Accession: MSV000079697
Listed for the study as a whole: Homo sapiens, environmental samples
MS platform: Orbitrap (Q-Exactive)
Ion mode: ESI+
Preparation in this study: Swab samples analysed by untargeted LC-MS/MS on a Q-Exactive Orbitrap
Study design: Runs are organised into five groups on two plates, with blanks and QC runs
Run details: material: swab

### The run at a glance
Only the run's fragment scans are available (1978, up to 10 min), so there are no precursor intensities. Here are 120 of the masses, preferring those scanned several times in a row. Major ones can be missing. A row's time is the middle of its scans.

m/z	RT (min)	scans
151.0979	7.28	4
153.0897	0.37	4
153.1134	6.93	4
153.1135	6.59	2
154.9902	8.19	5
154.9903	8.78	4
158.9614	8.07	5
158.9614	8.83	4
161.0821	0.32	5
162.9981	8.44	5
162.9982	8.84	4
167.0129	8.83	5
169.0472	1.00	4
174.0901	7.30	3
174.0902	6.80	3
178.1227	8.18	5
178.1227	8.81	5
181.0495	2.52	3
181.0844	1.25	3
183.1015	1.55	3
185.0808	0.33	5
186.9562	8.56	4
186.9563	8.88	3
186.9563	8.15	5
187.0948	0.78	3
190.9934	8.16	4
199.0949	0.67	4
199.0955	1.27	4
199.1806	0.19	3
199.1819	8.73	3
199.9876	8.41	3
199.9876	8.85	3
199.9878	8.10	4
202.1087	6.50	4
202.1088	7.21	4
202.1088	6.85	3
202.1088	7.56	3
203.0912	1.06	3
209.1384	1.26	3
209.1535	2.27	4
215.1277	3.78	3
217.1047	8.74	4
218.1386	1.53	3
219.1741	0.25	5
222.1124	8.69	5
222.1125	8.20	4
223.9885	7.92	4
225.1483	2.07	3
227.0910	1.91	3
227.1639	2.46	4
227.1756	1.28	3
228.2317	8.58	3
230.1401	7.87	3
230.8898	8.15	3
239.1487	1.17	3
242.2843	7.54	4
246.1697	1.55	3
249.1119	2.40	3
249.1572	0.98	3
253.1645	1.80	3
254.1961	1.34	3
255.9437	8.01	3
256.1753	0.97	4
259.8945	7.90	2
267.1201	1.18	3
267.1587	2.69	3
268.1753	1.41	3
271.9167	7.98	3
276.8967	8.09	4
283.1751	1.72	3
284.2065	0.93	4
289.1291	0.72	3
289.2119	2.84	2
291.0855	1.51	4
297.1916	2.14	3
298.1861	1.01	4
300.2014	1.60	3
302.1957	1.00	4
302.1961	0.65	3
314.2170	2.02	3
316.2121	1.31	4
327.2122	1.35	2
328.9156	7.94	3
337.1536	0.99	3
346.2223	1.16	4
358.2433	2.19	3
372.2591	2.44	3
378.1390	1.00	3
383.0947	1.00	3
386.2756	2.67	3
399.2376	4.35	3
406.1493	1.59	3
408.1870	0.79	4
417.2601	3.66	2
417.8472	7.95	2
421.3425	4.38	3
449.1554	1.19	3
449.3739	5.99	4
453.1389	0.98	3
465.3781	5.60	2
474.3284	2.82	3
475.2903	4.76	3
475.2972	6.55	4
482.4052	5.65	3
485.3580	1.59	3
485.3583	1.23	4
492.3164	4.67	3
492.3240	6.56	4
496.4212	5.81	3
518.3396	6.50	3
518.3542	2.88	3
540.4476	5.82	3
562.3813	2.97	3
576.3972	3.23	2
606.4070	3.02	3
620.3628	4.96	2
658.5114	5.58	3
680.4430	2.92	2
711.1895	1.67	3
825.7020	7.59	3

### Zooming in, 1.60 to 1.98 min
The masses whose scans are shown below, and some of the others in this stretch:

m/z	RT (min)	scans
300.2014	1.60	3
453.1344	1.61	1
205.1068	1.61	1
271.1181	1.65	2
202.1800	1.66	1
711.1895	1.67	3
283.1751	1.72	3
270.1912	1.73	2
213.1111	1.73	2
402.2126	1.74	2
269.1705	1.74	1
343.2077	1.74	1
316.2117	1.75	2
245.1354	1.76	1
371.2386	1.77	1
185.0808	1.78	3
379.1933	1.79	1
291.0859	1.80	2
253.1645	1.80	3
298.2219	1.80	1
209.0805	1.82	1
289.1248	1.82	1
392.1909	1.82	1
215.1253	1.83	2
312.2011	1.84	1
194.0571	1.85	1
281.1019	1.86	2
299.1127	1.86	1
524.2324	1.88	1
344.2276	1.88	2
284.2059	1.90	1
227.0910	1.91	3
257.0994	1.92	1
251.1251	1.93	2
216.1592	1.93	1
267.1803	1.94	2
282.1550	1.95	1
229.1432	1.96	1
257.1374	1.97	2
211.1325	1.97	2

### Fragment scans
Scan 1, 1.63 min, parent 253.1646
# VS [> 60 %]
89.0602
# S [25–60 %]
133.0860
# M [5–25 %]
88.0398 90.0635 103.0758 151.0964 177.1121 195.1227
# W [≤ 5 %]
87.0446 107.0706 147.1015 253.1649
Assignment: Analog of Tetraethyleneglycol monobutyl ether (CCCCOCCOCCOCCOCCO); mass difference +1.9793, +O -CH2. 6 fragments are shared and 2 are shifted. Ion C11H25O6+, neutral C11H24O6. The formula is firmer than the structure.
Peak assignments: 87.0446 = C4H7O2+; 89.0602 = C4H9O2+; 103.0758 = C5H11O2+; 107.0706 = C4H11O3+; 147.1015 = C7H15O3+; 151.0964 = C6H15O4+; 195.1227 = C8H19O5+ loss of C3H6O; 253.1649 = C11H25O6+ precursor

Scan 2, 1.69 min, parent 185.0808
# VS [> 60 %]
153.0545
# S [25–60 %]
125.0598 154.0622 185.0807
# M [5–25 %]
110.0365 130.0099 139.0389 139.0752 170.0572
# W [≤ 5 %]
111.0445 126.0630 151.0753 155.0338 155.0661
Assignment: [M+H]+ of C9H12O4. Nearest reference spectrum 3,4,5-Trimethoxyphenol, COc1cc(O)cc(OC)c1OC; the fit is partial, so an isomer is as likely. Compound class: Benzenoids > Phenols.
Peak assignments: 111.0445 = C6H7O2+ loss of C3H6O2; 125.0598 = C7H9O2+ loss of C2H4O2; 139.0389 = C7H7O3+ loss of C2H6O; 153.0545 = C8H9O3+ loss of CH4O; 154.0622 = C8H10O3+•; 155.0338 = C7H7O4+ loss of C2H6; 185.0807 = C9H13O4+ precursor

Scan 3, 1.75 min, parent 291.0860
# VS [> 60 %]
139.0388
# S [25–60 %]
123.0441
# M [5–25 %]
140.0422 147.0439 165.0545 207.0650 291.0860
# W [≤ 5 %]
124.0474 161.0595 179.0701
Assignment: epicatechin, C15H14O6, [M+H]+, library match (level 2). SMILES Oc1cc(O)c2c(c1)OC(c1ccc(O)c(O)c1)C(O)C2 The spectrum does not separate it from 3`,4,4`,5,7-Pentahydroxyflavan (Oc1cc(O)c2c(c1)OC(c1ccc(O)c(O)c1)CC2O). Class: Flavonoids.
Peak assignments: 123.0441 = C7H7O2+; 139.0388 = C7H7O3+; 147.0439 = C9H7O2+; 161.0595 = C10H9O2+; 165.0545 = C9H9O3+; 179.0701 = C10H11O3+; 207.0650 = C11H11O4+ loss of C4H4O2; 291.0860 = C15H15O6+ precursor

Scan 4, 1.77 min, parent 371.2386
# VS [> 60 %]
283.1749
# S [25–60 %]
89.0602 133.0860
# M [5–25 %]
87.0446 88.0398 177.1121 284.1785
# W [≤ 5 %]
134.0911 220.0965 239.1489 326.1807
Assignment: Likely formula C15H31NO8 ([M+NH4]+, ion C15H35N2O8+). (p = 0.90).
Possible structures for C15H31NO8 [M+NH4]+ (probability): CC(N)C(=O)OCCOCCOCCOCCOCCOCCO (in silico), p=0.07; CCNC(=O)OCCOCCOCCOCCOCCOCCO (in silico), p=0.06; other, p=0.87
Peak assignments: 87.0446 = C4H7O2+; 88.0398 = C3H6NO2+; 89.0602 = C4H9O2+; 283.1749 = C12H27O7+ loss of C3H8N2O; 326.1807 = C13H28NO8+ loss of C2H7N

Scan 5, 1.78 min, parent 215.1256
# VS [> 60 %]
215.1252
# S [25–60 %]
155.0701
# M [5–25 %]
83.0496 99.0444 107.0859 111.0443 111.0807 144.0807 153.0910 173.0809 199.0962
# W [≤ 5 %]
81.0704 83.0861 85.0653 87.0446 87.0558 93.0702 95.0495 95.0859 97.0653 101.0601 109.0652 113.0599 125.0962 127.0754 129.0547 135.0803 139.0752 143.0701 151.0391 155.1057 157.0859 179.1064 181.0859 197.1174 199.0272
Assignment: Ion formula C7H15N6O2+; adduct and structure open. May be an in-source fragment. (p = 0.96).
Peak assignments: 87.0558 = C3H7N2O+; 155.0701 = C6H9N3O2+•; 215.1252 = C7H15N6O2+ precursor

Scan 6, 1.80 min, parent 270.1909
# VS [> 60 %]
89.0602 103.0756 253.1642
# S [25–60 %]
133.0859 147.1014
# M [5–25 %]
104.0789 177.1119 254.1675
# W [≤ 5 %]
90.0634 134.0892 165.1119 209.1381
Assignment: 2,5,8,11,14-Pentaoxahexadecan-16-ol, COCCOCCOCCOCCOCCO; C11H24O6, [M+NH4]+. No standard was run. (p = 0.95). Likely class: Organooxygen compounds.
Possible structures for C11H24O6 [M+NH4]+ (probability): 2,5,8,11,14-Pentaoxahexadecan-16-ol, COCCOCCOCCOCCOCCO, p=0.95; other, p=0.05
Peak assignments: 89.0602 = C4H9O2+; 103.0756 = C5H11O2+ (piece *CCOCCOC); 147.1014 = C7H15O3+ (piece *CCOCCOCCOC); 253.1642 = C11H25O6+ loss of NH3

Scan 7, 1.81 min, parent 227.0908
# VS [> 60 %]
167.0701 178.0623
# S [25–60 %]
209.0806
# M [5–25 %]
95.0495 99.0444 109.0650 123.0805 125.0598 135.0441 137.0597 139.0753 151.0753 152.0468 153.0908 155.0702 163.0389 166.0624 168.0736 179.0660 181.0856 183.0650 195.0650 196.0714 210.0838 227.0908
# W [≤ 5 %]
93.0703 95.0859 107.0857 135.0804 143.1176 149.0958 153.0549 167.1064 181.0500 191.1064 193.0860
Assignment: Ion formula C11H15O5+; adduct and structure open. (p = 1.00).
Peak assignments: 95.0495 = C6H7O+; 99.0444 = C5H7O2+; 109.0650 = C7H9O+; 123.0805 = C8H11O+; 125.0598 = C7H9O2+; 135.0441 = C8H7O2+ loss of C3H8O3; 135.0804 = C9H11O+ loss of C2H4O4; 137.0597 = C8H9O2+ loss of C3H6O3; 139.0753 = C8H11O2+ loss of C3H4O3; 151.0753 = C9H11O2+ loss of C2H4O3; 153.0549 = C8H9O3+ loss of C3H6O2; 153.0908 = C9H13O2+ loss of C2H2O3; 155.0702 = C8H11O3+ loss of C3H4O2; 163.0389 = C9H7O3+; 166.0624 = C9H10O3+•; 167.0701 = C9H11O3+ loss of C2H4O2; 178.0623 = C10H10O3+•; 181.0856 = C10H13O3+ loss of CH2O2; 183.0650 = C9H11O4+ loss of C2H4O; 195.0650 = C10H11O4+ loss of CH4O; 209.0806 = C11H13O4+ loss of H2O; 227.0908 = C11H15O5+ precursor

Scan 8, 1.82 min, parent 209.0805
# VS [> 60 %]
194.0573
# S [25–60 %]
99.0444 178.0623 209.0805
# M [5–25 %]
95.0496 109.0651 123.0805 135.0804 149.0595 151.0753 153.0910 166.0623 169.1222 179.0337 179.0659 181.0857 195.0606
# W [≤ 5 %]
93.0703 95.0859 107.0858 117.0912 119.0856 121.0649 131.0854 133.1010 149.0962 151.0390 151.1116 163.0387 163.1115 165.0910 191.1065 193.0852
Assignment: Ion formula C11H13O4+; adduct and structure open. (p = 0.99).
Peak assignments: 93.0703 = C7H9+; 95.0496 = C6H7O+; 99.0444 = C5H7O2+; 109.0651 = C7H9O+; 121.0649 = C8H9O+ loss of C3H4O3; 123.0805 = C8H11O+ loss of C3H2O3; 135.0804 = C9H11O+ loss of C2H2O3; 149.0595 = C9H9O2+ loss of C2H4O2; 151.0753 = C9H11O2+ loss of C2H2O2; 153.0910 = C9H13O2+ loss of C2O2; 166.0623 = C9H10O3+•; 178.0623 = C10H10O3+•; 179.0337 = C9H7O4+ loss of C2H6; 181.0857 = C10H13O3+ loss of CO; 194.0573 = C10H10O4+•; 209.0805 = C11H13O4+ precursor

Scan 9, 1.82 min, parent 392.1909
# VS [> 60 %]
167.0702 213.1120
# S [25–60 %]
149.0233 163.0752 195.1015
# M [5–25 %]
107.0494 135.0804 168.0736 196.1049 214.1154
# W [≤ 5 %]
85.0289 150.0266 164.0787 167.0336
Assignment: [M+NH4]+ of C17H26O9; a weak lead is Dihydrosyringin, COc1cc(CCCO)cc(OC)c1OC1OC(CO)C(O)C(O)C1O or something close to it. (p = 0.62). Likely class: Organooxygen compounds.
Peak assignments: 85.0289 = C4H5O2+; 107.0494 = C7H7O+; 135.0804 = C9H11O+; 149.0233 = C8H5O3+; 163.0752 = C10H11O2+; 167.0702 = C9H11O3+; 195.1015 = C11H15O3+; 213.1120 = C11H17O4+

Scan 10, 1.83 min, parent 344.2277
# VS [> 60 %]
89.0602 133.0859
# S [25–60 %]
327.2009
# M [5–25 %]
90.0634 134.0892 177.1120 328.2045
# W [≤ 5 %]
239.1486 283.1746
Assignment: heptaethylene glycol, OCCOCCOCCOCCOCCOCCOCCO; C14H30O8, [M+NH4]+. No standard was run. (p = 0.96). Likely class: Organooxygen compounds.
Possible structures for C14H30O8 [M+NH4]+ (probability): heptaethylene glycol, OCCOCCOCCOCCOCCOCCOCCO, p=0.96; other, p=0.04
Peak assignments: 89.0602 = C4H9O2+ (piece *CCOCCO); 327.2009 = C14H31O8+ loss of NH3

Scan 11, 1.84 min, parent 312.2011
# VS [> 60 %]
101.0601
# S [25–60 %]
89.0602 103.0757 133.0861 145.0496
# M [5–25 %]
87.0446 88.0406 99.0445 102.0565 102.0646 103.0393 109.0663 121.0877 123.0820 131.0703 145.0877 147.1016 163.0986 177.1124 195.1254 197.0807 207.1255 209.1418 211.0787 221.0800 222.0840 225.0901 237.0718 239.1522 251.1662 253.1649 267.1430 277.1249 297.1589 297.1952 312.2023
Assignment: Likely formula C13H26O7 ([M+NH4]+, ion C13H30NO7+). (p = 0.79).
Peak assignments: 87.0446 = C4H7O2+; 89.0602 = C4H9O2+; 99.0445 = C5H7O2+; 101.0601 = C5H9O2+; 103.0393 = C4H7O3+; 103.0757 = C5H11O2+; 131.0703 = C6H11O3+; 145.0496 = C6H9O4+; 147.1016 = C7H15O3+; 253.1649 = C11H25O6+ loss of C2H5NO; 312.2023 = C13H30NO7+ precursor

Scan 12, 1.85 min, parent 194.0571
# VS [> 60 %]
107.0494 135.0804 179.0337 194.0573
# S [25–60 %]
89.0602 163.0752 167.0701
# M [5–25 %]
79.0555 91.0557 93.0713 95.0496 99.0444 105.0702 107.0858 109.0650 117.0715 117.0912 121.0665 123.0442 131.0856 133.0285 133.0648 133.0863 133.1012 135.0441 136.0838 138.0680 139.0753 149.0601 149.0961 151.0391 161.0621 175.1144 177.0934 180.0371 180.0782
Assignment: Fragments with one fitting formula: 123.0442 C7H7O2+, 117.0912 C6H13O2+, 99.0444 C5H7O2+, 95.0496 C6H7O+, 89.0602 C4H9O2+.

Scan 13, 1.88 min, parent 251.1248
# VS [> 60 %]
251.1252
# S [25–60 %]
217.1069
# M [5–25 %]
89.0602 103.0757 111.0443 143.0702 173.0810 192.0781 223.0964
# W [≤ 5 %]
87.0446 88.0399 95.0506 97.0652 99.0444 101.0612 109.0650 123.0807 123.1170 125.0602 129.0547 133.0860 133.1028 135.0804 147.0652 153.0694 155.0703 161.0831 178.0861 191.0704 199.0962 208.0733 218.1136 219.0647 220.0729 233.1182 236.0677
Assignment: Best ion formula, uncertain: C12H20NaO4+. This scan alone may not settle the call.

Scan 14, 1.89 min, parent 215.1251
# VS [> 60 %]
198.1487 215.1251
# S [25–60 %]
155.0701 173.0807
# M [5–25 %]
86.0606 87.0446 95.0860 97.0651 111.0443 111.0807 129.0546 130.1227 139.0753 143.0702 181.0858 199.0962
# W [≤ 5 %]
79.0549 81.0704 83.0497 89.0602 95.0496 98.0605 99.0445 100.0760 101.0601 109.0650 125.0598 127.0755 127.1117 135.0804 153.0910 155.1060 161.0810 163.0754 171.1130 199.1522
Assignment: Best ion formula, uncertain: C9H20NaO4+. Another ion of the same compound would help confirm this. Much of the strong signal is not assigned to this ion.

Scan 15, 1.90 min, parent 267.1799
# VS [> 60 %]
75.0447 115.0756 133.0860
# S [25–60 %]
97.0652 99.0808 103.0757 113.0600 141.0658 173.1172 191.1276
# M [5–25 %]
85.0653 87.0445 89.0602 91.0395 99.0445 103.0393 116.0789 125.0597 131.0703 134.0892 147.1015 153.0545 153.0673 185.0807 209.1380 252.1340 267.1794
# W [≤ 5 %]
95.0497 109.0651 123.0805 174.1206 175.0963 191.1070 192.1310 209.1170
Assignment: Best ion formula, uncertain: C12H27O6+. (p = 0.65).
Peak assignments: 75.0447 = C3H7O2+; 85.0653 = C5H9O+; 87.0445 = C4H7O2+; 89.0602 = C4H9O2+; 91.0395 = C3H7O3+; 97.0652 = C6H9O+; 99.0445 = C5H7O2+; 99.0808 = C6H11O+; 103.0393 = C4H7O3+; 103.0757 = C5H11O2+; 113.0600 = C6H9O2+; 115.0756 = C6H11O2+; 125.0597 = C7H9O2+; 131.0703 = C6H11O3+; 147.1015 = C7H15O3+; 173.1172 = C9H17O3+; 191.1276 = C9H19O4+ loss of C3H8O2; 209.1380 = C9H21O5+ loss of C3H6O; 267.1794 = C12H27O6+ precursor

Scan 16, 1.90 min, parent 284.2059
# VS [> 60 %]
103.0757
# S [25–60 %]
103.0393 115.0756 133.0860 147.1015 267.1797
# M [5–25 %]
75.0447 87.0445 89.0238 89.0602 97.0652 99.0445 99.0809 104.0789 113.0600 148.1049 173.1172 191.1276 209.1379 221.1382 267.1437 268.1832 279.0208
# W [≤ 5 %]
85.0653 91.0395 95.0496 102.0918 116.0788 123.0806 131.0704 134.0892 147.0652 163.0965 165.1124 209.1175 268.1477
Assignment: Likely formula C12H26O6 ([M+NH4]+, ion C12H30NO6+). (p = 0.94).
Peak assignments: 75.0447 = C3H7O2+; 87.0445 = C4H7O2+; 89.0238 = C3H5O3+; 89.0602 = C4H9O2+; 97.0652 = C6H9O+; 99.0445 = C5H7O2+; 99.0809 = C6H11O+; 103.0393 = C4H7O3+; 103.0757 = C5H11O2+; 113.0600 = C6H9O2+; 115.0756 = C6H11O2+; 147.1015 = C7H15O3+; 173.1172 = C9H17O3+; 191.1276 = C9H19O4+; 209.1379 = C9H21O5+ loss of C3H9NO; 221.1382 = C10H21O5+; 267.1797 = C12H27O6+ loss of NH3

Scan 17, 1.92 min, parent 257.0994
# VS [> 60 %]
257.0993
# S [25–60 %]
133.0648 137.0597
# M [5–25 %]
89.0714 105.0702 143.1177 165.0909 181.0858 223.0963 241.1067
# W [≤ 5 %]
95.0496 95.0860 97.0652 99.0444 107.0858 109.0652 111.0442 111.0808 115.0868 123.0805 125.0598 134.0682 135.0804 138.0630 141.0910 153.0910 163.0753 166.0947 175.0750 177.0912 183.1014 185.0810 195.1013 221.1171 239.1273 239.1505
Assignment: Likely formula C10H18O6 ([M+Na]+, ion C10H18NaO6+). Another ion of the same compound would help confirm this. (p = 0.93).
Peak assignments: 95.0496 = C6H7O+; 97.0652 = C6H9O+; 99.0444 = C5H7O2+; 105.0702 = C8H9+; 107.0858 = C8H11+; 109.0652 = C7H9O+; 111.0808 = C7H11O+; 123.0805 = C8H11O+; 125.0598 = C7H9O2+; 133.0648 = C9H9O+; 137.0597 = C8H9O2+; 141.0910 = C8H13O2+; 163.0753 = C10H11O2+; 165.0909 = C10H13O2+; 181.0858 = C10H13O3+; 183.1014 = C10H15O3+; 185.0810 = C9H13O4+; 257.0993 = C10H18NaO6+ precursor

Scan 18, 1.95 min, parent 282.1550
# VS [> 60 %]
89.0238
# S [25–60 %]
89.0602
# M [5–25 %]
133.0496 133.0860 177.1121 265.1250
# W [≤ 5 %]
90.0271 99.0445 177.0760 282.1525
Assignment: Likely formula C11H20O7 ([M+NH4]+, ion C11H24NO7+). (p = 0.90).
Possible structures for C11H20O7 [M+NH4]+ (probability): 1,3,6,9,12,15-hexaoxacycloheptadecan-2-one, O=C1OCCOCCOCCOCCOCCO1, p=0.50; other, p=0.50
Peak assignments: 89.0238 = C3H5O3+; 89.0602 = C4H9O2+; 99.0445 = C5H7O2+; 133.0496 = C5H9O4+; 177.0760 = C7H13O5+; 282.1525 = C11H24NO7+ precursor

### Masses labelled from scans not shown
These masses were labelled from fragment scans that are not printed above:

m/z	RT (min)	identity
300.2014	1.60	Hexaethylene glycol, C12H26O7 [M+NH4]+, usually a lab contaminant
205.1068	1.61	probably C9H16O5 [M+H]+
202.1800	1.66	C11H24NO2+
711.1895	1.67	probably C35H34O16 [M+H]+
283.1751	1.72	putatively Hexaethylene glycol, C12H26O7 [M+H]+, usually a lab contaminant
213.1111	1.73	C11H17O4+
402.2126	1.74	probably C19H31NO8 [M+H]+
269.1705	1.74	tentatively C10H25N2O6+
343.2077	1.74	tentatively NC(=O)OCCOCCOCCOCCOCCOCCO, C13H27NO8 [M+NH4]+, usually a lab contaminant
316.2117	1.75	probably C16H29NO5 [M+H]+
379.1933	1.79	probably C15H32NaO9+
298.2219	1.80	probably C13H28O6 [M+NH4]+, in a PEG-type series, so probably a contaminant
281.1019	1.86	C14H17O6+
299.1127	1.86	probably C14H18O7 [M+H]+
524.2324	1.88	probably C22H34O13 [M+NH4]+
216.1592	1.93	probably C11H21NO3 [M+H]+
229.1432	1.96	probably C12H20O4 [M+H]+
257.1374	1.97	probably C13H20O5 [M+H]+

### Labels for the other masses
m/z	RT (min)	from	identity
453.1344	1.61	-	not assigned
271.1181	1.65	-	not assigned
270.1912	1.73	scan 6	2,5,8,11,14-Pentaoxahexadecan-16-ol, C11H24O6 [M+NH4]+, usually a lab contaminant
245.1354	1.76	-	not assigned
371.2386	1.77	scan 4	probably C15H31NO8 [M+NH4]+
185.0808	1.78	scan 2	tentatively 3,4,5-Trimethoxyphenol or an isomer, C9H12O4 [M+H]+
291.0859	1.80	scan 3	putatively epicatechin or an isomer, C15H14O6 [M+H]+
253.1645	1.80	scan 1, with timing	probably [M+H]+ of the molecule that gives 270.1912 (2,5,8,11,14-Pentaoxahexadecan-16-ol), usually a lab contaminant
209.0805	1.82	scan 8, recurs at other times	C11H13O4+ (perhaps background, or a peak's tail)
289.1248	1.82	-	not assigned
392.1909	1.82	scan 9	tentatively Dihydrosyringin or an isomer, C17H26O9 [M+NH4]+
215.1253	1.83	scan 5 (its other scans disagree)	probably C7H15N6O2+
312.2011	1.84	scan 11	probably C13H26O7 [M+NH4]+
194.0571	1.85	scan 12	not assigned
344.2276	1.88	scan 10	heptaethylene glycol, C14H30O8 [M+NH4]+, usually a lab contaminant
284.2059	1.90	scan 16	probably C12H26O6 [M+NH4]+, in a PEG-type series, so probably a contaminant
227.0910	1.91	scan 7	C11H15O5+
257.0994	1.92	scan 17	probably C10H18O6 [M+Na]+
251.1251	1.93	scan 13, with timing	probably [M+Na]+ of the molecule that gives 229.1432 (C12H20O4)
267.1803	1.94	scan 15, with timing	probably [M+H]+ of the molecule that gives 284.2059 (C12H26O6), in a PEG-type series, so probably a contaminant
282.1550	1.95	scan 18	probably C11H20O7 [M+NH4]+
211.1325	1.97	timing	probably [M+H-H2O]+ of the molecule that gives 229.1432 (C12H20O4)

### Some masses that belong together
- At 1.73 min, 2 masses probably come from one molecule, 2,5,8,11,14-Pentaoxahexadecan-16-ol (C11H24O6), usually a lab contaminant: 270.1912 [M+NH4]+ and 253.1645 [M+H]+.
- At 1.90 min, 2 masses probably come from one molecule, C12H26O6, in a PEG-type series, so probably a contaminant: 284.2059 [M+NH4]+ and 267.1803 [M+H]+.
- At 1.96 min, 3 masses probably come from one molecule, C12H20O4: 229.1432 [M+H]+, 251.1251 [M+Na]+ and 211.1325 [M+H-H2O]+.